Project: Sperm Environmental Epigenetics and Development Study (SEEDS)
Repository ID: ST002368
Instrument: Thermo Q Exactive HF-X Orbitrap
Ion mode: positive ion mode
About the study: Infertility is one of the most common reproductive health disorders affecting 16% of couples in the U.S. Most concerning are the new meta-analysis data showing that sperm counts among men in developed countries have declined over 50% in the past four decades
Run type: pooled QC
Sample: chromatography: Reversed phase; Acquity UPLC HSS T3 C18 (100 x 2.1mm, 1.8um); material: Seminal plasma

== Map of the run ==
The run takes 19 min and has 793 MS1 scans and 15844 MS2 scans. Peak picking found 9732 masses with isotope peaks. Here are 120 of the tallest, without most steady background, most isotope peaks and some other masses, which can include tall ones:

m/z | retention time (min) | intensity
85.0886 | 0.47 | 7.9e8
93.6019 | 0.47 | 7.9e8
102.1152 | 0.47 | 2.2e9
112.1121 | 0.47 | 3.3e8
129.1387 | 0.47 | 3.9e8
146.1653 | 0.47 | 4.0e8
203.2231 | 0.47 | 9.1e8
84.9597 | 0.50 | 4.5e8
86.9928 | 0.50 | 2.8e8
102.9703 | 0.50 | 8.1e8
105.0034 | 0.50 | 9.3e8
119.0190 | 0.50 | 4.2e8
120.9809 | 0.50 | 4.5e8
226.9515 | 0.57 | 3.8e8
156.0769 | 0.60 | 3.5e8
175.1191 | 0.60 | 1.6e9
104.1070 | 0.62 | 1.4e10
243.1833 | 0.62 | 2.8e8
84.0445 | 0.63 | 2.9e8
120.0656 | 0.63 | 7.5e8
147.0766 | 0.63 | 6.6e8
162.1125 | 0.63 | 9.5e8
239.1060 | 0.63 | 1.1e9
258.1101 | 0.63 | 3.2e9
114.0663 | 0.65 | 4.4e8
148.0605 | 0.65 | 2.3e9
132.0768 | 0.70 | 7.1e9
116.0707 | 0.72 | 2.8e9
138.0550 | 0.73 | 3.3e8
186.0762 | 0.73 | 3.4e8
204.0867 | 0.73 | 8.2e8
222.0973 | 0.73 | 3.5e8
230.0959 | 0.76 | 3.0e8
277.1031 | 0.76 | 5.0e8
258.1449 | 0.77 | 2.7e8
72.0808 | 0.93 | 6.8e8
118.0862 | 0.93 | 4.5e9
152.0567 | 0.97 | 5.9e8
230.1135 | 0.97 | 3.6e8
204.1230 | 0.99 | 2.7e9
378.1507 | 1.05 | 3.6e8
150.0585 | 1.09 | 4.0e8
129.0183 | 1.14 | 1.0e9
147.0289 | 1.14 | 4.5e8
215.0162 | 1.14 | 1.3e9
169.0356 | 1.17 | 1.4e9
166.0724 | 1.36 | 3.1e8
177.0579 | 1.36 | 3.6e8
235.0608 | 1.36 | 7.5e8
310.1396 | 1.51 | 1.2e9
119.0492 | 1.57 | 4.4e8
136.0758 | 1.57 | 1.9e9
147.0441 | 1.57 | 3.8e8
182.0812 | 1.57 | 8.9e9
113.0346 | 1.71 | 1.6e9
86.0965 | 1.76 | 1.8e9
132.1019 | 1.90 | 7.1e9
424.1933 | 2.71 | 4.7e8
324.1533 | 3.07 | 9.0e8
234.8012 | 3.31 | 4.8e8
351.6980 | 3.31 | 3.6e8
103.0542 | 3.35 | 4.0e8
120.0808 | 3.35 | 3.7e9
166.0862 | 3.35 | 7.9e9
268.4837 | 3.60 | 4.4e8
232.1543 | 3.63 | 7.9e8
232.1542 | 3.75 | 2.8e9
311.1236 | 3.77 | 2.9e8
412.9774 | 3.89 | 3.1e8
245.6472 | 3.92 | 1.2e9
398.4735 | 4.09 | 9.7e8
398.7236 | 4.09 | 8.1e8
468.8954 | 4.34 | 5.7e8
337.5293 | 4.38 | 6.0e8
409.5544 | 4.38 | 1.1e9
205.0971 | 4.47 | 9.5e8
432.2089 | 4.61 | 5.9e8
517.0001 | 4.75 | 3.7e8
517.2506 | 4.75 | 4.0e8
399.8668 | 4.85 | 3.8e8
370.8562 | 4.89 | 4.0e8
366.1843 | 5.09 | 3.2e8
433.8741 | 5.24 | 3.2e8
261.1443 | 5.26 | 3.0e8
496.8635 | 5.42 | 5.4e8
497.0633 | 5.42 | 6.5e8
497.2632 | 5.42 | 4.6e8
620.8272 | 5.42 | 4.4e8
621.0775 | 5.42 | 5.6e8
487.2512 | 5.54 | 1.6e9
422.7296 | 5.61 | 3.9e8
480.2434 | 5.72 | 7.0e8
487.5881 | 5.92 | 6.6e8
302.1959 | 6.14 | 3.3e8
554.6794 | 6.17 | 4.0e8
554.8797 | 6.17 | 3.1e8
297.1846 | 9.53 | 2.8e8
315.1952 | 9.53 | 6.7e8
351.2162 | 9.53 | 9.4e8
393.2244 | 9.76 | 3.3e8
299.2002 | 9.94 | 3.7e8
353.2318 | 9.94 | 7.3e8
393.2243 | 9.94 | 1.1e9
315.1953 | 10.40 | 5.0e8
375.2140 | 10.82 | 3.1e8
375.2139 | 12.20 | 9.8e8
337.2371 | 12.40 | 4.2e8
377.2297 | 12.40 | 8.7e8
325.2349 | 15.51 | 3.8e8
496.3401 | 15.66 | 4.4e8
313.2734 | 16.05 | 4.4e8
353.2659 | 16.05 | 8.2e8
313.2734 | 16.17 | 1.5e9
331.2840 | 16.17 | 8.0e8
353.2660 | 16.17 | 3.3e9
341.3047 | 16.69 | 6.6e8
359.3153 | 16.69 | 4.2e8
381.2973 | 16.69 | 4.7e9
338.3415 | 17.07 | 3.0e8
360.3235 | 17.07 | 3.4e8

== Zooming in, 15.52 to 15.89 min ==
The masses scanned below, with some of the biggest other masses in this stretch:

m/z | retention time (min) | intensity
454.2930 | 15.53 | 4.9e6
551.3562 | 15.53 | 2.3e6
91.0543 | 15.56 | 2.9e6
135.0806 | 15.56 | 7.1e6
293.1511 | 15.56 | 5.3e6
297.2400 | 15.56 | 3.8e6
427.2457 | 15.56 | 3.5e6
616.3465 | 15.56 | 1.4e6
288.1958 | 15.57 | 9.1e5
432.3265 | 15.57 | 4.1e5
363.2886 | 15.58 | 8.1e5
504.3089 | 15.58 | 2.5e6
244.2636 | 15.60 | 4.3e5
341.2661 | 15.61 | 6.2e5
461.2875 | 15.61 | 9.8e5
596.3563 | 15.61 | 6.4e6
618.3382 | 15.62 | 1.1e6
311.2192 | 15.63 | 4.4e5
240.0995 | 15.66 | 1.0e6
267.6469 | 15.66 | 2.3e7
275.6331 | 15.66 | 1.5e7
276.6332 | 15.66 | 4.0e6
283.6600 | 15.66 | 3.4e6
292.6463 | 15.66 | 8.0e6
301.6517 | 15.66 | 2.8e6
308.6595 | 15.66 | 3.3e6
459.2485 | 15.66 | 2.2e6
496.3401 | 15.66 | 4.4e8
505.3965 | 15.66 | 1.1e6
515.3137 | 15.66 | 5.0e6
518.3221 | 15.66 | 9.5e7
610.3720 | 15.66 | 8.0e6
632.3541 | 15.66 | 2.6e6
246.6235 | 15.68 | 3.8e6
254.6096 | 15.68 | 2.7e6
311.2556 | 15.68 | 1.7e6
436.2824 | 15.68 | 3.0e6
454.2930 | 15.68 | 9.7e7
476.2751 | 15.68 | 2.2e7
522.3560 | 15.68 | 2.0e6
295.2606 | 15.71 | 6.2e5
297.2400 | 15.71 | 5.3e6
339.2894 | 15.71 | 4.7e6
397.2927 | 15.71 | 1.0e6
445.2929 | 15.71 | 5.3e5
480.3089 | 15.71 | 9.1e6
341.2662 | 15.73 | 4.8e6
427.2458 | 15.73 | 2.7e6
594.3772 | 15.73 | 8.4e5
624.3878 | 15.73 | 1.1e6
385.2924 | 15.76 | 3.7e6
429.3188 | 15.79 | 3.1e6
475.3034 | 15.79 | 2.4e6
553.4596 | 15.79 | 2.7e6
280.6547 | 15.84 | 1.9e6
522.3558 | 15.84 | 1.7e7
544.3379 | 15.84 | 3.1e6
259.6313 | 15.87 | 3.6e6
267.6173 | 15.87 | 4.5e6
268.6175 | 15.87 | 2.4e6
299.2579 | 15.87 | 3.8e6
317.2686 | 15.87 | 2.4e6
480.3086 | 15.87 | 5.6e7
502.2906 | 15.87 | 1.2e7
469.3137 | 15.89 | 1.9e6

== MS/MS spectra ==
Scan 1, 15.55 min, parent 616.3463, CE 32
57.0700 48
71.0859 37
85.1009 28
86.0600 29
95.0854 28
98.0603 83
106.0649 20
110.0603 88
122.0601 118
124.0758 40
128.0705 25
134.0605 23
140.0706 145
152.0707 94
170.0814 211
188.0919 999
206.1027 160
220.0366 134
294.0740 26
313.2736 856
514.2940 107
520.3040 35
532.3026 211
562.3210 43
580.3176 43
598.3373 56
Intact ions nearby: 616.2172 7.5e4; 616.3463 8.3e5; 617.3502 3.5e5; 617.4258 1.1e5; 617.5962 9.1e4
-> Ion C27H55NO12P+, likely [M+H]+ of C27H54NO12P; structure open. (p = 0.93). Likely class: Glycerophospholipids.
Fragment ions: 598.3373 C27H53NO11P+; 532.3026 C26H47NO8P+; 514.2940 C26H45NO7P+; 313.2736 C19H37O3+; 220.0366 C7H11NO5P+; 206.1027 C8H16NO5+; 188.0919 C8H14NO4+; 170.0814 C8H12NO3+; 152.0707 C8H10NO2+; 140.0706 C7H10NO2+; 122.0601 C7H8NO+; 110.0603 C6H8NO+; 98.0603 C5H8NO+; 57.0700 C4H9+
Chance of each structure for C27H54NO12P [M+H]+: 24% CCCCCCCCCCCCCCCC(=O)OCC(O)COP(=O)(O)OCCNCC1(O)OCC(O)C(O)C1O; 9% CCCCCCCCCCCCCCCC(=O)OC(CO)COP(=O)(O)OCCNCC1(O)OCC(O)C(O)C1O; 67% something else

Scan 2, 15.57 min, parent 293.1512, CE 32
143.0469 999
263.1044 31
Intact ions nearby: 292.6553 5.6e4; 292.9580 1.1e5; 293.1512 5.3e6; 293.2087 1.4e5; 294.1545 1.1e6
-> Ion formula C18H22NaO2+; adduct and structure open. This ion alone may not settle the call. (p = 0.98).
Fragment ions: 143.0469 C8H8NaO+

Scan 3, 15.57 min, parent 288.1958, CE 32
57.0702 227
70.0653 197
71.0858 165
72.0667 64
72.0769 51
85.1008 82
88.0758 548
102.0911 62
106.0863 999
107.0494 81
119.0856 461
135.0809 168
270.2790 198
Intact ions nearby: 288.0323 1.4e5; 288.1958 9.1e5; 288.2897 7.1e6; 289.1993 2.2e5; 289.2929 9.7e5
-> Ion formula C18H26NO2+; adduct and structure open. (p = 1.00).
Fragment ions: 135.0809 C9H11O+; 119.0856 C9H11+; 107.0494 C7H7O+; 85.1008 C6H13+; 71.0858 C5H11+; 57.0702 C4H9+

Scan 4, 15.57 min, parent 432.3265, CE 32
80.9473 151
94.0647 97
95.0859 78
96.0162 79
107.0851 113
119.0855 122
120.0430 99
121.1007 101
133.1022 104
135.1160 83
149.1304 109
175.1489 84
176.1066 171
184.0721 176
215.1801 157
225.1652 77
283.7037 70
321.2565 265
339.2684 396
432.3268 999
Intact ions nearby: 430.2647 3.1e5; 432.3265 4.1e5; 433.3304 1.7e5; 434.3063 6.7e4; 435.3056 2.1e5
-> Low-mass fragments fit 121.1007 C9H13+, 119.0855 C9H11+, 107.0851 C8H11+, 95.0859 C7H11+, 94.0647 C6H8N+.

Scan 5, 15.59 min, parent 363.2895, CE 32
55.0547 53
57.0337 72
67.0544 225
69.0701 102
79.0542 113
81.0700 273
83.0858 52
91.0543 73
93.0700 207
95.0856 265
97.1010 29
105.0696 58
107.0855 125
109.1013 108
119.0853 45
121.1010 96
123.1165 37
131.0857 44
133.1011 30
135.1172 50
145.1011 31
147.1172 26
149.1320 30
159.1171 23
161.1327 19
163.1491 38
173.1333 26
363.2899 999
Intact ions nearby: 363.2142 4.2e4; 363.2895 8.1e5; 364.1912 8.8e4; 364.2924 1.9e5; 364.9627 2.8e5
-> Ion formula C23H39O3+; adduct and structure open. (p = 1.00).
Fragment ions: 363.2899 C23H39O3+ precursor; 173.1333 C13H17+; 163.1491 C12H19+; 161.1327 C12H17+; 159.1171 C12H15+; 149.1320 C11H17+; 147.1172 C11H15+; 145.1011 C11H13+; 135.1172 C10H15+; 133.1011 C10H13+; 131.0857 C10H11+; 123.1165 C9H15+; 121.1010 C9H13+; 119.0853 C9H11+; 109.1013 C8H13+; 107.0855 C8H11+; 105.0696 C8H9+; 97.1010 C7H13+; 95.0856 C7H11+; 93.0700 C7H9+; 91.0543 C7H7+; 83.0858 C6H11+; 81.0700 C6H9+; 79.0542 C6H7+; 69.0701 C5H9+; 67.0544 C5H7+; 57.0337 C3H5O+; 55.0547 C4H7+

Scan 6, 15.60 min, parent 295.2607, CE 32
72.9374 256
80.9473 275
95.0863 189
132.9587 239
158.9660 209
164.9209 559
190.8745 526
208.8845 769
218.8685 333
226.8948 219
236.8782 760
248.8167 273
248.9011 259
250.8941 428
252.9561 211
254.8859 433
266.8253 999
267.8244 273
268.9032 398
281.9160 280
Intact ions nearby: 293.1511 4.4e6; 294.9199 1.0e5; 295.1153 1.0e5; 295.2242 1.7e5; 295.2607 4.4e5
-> Reads as inorganic or metal-containing ion. (p = 0.80) The spectrum may be mixed.

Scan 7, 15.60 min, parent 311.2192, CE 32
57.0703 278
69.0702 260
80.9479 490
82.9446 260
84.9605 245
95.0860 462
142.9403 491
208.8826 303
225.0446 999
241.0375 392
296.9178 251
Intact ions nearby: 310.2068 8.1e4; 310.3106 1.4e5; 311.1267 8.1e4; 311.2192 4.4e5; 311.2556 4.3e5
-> Low-mass fragments fit 95.0860 C7H11+, 69.0702 C5H9+, 57.0703 C4H9+. The spectrum may be mixed.

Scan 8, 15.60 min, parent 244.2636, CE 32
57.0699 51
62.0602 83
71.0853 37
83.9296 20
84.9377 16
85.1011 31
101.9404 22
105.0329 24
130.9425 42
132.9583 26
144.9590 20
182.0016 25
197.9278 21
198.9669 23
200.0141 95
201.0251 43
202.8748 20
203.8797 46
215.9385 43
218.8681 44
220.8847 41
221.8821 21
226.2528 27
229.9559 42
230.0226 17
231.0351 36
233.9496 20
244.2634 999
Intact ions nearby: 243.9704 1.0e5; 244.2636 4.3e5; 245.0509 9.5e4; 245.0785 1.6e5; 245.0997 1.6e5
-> Ion C15H34NO+, likely [M+H]+ of C15H33NO; structure open.

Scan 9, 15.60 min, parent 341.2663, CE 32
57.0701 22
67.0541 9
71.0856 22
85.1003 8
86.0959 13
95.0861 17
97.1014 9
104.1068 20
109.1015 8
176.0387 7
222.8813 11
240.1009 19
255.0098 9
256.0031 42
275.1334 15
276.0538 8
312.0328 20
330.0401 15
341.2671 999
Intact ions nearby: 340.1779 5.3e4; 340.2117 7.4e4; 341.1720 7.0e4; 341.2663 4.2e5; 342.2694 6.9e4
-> Low-mass fragments fit 109.1015 C8H13+, 104.1068 C5H14NO+, 97.1014 C7H13+, 95.0861 C7H11+, 86.0959 C5H12N+, 71.0856 C5H11+, 67.0541 C5H7+, 57.0701 C4H9+.

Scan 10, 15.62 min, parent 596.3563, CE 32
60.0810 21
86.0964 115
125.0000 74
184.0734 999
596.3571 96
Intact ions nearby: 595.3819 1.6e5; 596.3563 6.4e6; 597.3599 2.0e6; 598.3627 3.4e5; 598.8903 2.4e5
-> Likely the lipid PC 20:1;O2 (C28H54NO10P, [M+H]+). (p = 0.77).
Fragment ions: 596.3571 C28H55NO10P+ precursor; 184.0734 C5H15NO4P+; 125.0000 C2H6O4P+; 86.0964 C5H12N+

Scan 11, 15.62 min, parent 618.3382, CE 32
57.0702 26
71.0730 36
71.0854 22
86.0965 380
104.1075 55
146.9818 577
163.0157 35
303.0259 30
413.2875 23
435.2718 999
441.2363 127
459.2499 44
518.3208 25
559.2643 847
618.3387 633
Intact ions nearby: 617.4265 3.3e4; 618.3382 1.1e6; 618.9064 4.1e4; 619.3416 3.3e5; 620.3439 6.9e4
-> A weak lead: PC 20:1;O2, C28H54NO10P, [M+Na]+. (p = 0.54).
Fragment ions: 618.3387 C28H54NNaO10P+ precursor; 559.2643 C25H45NaO10P+; 441.2363 C21H39NaO6P+; 435.2718 C23H40NaO6+; 146.9818 C2H5NaO4P+; 104.1075 C5H14NO+; 86.0965 C5H12N+

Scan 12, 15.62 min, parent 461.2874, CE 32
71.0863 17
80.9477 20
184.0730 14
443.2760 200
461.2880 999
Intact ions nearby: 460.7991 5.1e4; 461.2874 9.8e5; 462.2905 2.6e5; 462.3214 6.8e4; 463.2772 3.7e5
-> Tentative composition C25H42NaO6+. (p = 0.81).
Fragment ions: 461.2880 C25H42NaO6+ precursor; 443.2760 C25H40NaO5+; 71.0863 C5H11+

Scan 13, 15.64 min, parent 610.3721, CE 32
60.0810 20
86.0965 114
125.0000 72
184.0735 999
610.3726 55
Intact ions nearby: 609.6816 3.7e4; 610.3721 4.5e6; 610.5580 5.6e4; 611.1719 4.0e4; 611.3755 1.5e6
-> A weak lead: PC 21:1;O2, C29H56NO10P, [M+H]+. (p = 0.97).
Fragment ions: 610.3726 C29H57NO10P+ precursor; 184.0735 C5H15NO4P+; 125.0000 C2H6O4P+; 86.0965 C5H12N+

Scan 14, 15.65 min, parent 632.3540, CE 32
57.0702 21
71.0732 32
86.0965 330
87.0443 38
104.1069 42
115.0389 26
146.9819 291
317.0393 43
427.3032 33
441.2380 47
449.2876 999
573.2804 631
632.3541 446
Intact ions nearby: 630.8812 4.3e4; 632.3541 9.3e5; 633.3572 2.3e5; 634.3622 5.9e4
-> Appears at about the same time as scan 13, and the two masses fit one molecule, C29H56NO10P, as [M+H]+ there and [M+Na]+ here. Lipid PC 21:1;O2 (C29H56NO10P, [M+Na]+), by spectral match.
Fragment ions: 632.3541 C29H56NNaO10P+ precursor; 573.2804 C26H47NaO10P+; 449.2876 C24H42NaO6+; 146.9819 C2H5NaO4P+; 115.0389 C5H7O3+; 104.1069 C5H14NO+; 87.0443 C4H7O2+; 86.0965 C5H12N+

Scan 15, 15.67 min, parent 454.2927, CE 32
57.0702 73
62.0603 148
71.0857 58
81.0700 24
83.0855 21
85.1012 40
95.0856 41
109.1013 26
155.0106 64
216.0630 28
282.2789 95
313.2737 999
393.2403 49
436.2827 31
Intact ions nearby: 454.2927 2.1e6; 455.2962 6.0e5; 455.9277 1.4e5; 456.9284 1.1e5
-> LPE 16:0, C21H44NO7P, [M+H]+; lysophosphatidylethanolamine by its class-specific fragments.
Fragment ions: 393.2403 C19H38O6P+; 313.2737 C19H37O3+; 282.2789 C18H36NO+; 155.0106 C3H8O5P+; 95.0856 C7H11+; 85.1012 C6H13+; 71.0857 C5H11+; 62.0603 C2H8NO+; 57.0702 C4H9+

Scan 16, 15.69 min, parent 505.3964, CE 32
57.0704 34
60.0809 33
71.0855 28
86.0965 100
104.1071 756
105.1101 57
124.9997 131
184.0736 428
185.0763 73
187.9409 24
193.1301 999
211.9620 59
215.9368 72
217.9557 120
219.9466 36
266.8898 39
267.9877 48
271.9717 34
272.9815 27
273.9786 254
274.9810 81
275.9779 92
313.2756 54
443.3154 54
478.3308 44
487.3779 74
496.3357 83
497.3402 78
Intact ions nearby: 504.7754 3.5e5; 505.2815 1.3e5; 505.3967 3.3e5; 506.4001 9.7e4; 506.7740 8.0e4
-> Low-mass fragments fit 104.1071 C5H14NO+, 86.0965 C5H12N+. The spectrum may be mixed.

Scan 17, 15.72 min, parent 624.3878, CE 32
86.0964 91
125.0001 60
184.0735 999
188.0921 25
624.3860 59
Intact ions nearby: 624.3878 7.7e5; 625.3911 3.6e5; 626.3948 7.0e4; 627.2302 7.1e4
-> Ion formula C30H59NO10P+; adduct and structure open. (p = 0.99). Likely class: Glycerophospholipids.
Fragment ions: 624.3860 C30H59NO10P+ precursor; 184.0735 C5H15NO4P+; 125.0001 C2H6O4P+; 86.0964 C5H12N+

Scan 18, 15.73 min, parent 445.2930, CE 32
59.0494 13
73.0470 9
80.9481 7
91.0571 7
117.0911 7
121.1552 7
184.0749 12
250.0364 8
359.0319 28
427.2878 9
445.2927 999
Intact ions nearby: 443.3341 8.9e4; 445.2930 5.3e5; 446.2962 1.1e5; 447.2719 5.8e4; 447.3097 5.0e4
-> Low-mass fragments fit 117.0911 C6H13O2+, 59.0494 C3H7O+.

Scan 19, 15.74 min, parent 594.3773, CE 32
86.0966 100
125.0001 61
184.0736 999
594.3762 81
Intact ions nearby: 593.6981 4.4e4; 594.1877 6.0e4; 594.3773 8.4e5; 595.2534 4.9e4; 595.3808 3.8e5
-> Likely the lipid PC 21:1;O (C29H57NO9P, [M]+). (p = 0.84).
Fragment ions: 594.3762 C29H57NO9P+ precursor; 184.0736 C5H15NO4P+; 125.0001 C2H6O4P+; 86.0966 C5H12N+

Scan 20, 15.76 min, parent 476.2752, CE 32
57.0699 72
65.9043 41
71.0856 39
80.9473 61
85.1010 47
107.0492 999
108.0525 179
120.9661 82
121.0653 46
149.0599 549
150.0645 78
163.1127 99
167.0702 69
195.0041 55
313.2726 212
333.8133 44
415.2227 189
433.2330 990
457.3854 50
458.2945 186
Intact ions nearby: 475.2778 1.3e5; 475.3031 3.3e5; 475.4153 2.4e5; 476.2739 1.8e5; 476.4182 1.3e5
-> Elutes with scan 15, and the two masses fit one molecule, C21H44NO7P, as [M+H]+ there and [M+Na]+ here. Likely the lipid LPE 16:0 (C21H44NO7P, [M+Na]+). (p = 0.73) The spectrum may be mixed.
Fragment ions: 433.2330 C19H39NaO7P+; 415.2227 C19H37NaO6P+; 167.0702 C9H11O3+; 163.1127 C11H15O+; 149.0599 C9H9O2+; 121.0653 C8H9O+; 107.0492 C7H7O+; 85.1010 C6H13+; 57.0699 C4H9+

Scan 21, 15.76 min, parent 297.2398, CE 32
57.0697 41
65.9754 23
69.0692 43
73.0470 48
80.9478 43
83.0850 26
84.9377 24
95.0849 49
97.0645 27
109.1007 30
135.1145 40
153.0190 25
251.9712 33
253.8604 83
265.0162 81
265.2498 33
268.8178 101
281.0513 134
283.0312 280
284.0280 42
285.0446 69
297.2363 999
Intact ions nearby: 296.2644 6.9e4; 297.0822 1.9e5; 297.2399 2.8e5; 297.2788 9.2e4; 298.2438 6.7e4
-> Low-mass fragments fit 97.0645 C6H9O+, 57.0697 C4H9+. The spectrum may be mixed.

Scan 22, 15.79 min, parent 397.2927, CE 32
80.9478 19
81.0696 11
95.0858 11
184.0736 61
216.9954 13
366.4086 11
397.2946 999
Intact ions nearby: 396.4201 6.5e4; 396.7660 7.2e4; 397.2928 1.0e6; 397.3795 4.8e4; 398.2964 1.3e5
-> Low-mass fragments fit 95.0858 C7H11+, 81.0696 C6H9+.

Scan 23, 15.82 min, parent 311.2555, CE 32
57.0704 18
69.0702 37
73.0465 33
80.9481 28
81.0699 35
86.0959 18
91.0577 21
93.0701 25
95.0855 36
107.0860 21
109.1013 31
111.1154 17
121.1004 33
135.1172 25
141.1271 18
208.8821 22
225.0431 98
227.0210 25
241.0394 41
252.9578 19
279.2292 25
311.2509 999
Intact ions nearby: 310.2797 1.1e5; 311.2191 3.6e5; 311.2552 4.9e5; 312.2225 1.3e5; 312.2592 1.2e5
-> Low-mass fragments fit 109.1013 C8H13+, 107.0860 C8H11+, 95.0855 C7H11+, 93.0701 C7H9+, 86.0959 C5H12N+, 81.0699 C6H9+, 69.0702 C5H9+, 57.0704 C4H9+. The spectrum may be mixed.

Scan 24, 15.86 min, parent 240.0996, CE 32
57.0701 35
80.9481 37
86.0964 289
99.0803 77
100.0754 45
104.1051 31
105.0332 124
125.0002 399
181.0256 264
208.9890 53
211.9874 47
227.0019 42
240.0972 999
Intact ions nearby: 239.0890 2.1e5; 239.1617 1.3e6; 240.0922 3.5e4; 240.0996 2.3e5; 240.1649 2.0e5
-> Mass differences fit C3H9N to 181.0256, C2H8NO4P to 99.0803. Low-mass fragments fit 100.0754 C5H10NO+, 99.0803 C6H11O+, 86.0964 C5H12N+, 57.0701 C4H9+.

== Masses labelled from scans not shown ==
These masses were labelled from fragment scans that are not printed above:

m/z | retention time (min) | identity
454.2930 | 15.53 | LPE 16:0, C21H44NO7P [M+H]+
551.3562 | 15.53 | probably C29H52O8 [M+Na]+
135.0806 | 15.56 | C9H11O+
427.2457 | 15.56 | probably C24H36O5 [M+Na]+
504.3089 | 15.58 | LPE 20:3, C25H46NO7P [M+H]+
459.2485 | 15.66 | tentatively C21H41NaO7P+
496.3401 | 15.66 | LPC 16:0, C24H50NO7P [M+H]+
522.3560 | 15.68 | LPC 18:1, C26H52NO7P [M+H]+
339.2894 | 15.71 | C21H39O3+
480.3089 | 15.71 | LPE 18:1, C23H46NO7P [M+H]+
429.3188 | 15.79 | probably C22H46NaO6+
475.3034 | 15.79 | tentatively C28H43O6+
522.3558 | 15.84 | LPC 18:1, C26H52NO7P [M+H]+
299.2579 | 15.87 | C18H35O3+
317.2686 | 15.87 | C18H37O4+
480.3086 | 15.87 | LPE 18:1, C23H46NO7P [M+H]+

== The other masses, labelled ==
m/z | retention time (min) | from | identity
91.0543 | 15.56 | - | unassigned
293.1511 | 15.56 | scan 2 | probably C18H22NaO2+
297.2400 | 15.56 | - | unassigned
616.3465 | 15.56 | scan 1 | probably C27H54NO12P [M+H]+
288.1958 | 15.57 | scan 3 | C18H26NO2+
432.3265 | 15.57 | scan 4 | unassigned
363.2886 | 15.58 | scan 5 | C23H39O3+
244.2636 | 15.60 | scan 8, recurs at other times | probably C15H33NO [M+H]+ (perhaps background, or a peak's tail)
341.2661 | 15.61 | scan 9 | unassigned
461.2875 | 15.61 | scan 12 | tentatively C25H42NaO6+
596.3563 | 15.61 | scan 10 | likely PC 20:1;O2, C28H54NO10P [M+H]+
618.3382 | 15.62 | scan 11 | tentatively PC 20:1;O2, C28H54NO10P [M+Na]+
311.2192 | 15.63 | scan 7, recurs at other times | unassigned (perhaps background, or a peak's tail)
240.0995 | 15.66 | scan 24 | unassigned
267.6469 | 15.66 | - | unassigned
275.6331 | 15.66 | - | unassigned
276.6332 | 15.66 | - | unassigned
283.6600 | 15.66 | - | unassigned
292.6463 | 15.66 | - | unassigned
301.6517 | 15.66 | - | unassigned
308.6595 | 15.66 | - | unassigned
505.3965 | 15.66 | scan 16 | unassigned
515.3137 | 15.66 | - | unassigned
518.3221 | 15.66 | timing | probably [M+Na]+ of the molecule that gives 496.3401 (LPC 16:0)
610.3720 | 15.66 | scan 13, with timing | probably [M+H]+ of the molecule that gives 632.3541 (putatively PC 21:1;O2)
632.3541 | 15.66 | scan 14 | putatively PC 21:1;O2, C29H56NO10P [M+Na]+
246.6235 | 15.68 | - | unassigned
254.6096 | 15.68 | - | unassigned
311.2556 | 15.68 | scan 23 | unassigned
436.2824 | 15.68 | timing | probably [M+H-H2O]+ of the molecule that gives 454.2930 (LPE 16:0)
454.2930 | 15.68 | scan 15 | LPE 16:0, C21H44NO7P [M+H]+
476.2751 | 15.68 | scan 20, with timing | probably [M+Na]+ of the molecule that gives 454.2930 (LPE 16:0)
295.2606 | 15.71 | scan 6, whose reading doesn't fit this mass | unassigned
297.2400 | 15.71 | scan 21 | unassigned
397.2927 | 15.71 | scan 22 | unassigned
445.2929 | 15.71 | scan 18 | unassigned
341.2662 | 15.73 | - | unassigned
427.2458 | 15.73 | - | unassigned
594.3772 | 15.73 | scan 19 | likely PC 21:1;O, C29H57NO9P [M]+
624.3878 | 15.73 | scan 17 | C30H59NO10P+
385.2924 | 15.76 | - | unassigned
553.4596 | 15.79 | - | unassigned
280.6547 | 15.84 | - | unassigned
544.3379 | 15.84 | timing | probably [M+Na]+ of the molecule that gives 522.3558 (LPC 18:1)
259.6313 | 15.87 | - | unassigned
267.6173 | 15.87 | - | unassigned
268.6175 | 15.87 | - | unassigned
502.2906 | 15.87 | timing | probably [M+Na]+ of the molecule that gives 480.3086 (LPE 18:1)
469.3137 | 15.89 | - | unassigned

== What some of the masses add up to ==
- At 15.66 min, 2 masses probably come from one molecule, putatively PC 21:1;O2 (C29H56NO10P): 632.3541 [M+Na]+ and 610.3720 [M+H]+.
- At 15.66 min, 2 masses probably come from one molecule, LPC 16:0 (C24H50NO7P): 496.3401 [M+H]+ and 518.3221 [M+Na]+.
- At 15.68 min, 3 masses probably come from one molecule, LPE 16:0 (C21H44NO7P): 454.2930 [M+H]+, 476.2751 [M+Na]+ and 436.2824 [M+H-H2O]+.
- At 15.84 min, 2 masses probably come from one molecule, LPC 18:1 (C26H52NO7P): 522.3558 [M+H]+ and 544.3379 [M+Na]+.
- At 15.87 min, 2 masses probably come from one molecule, LPE 18:1 (C23H46NO7P): 480.3086 [M+H]+ and 502.2906 [M+Na]+.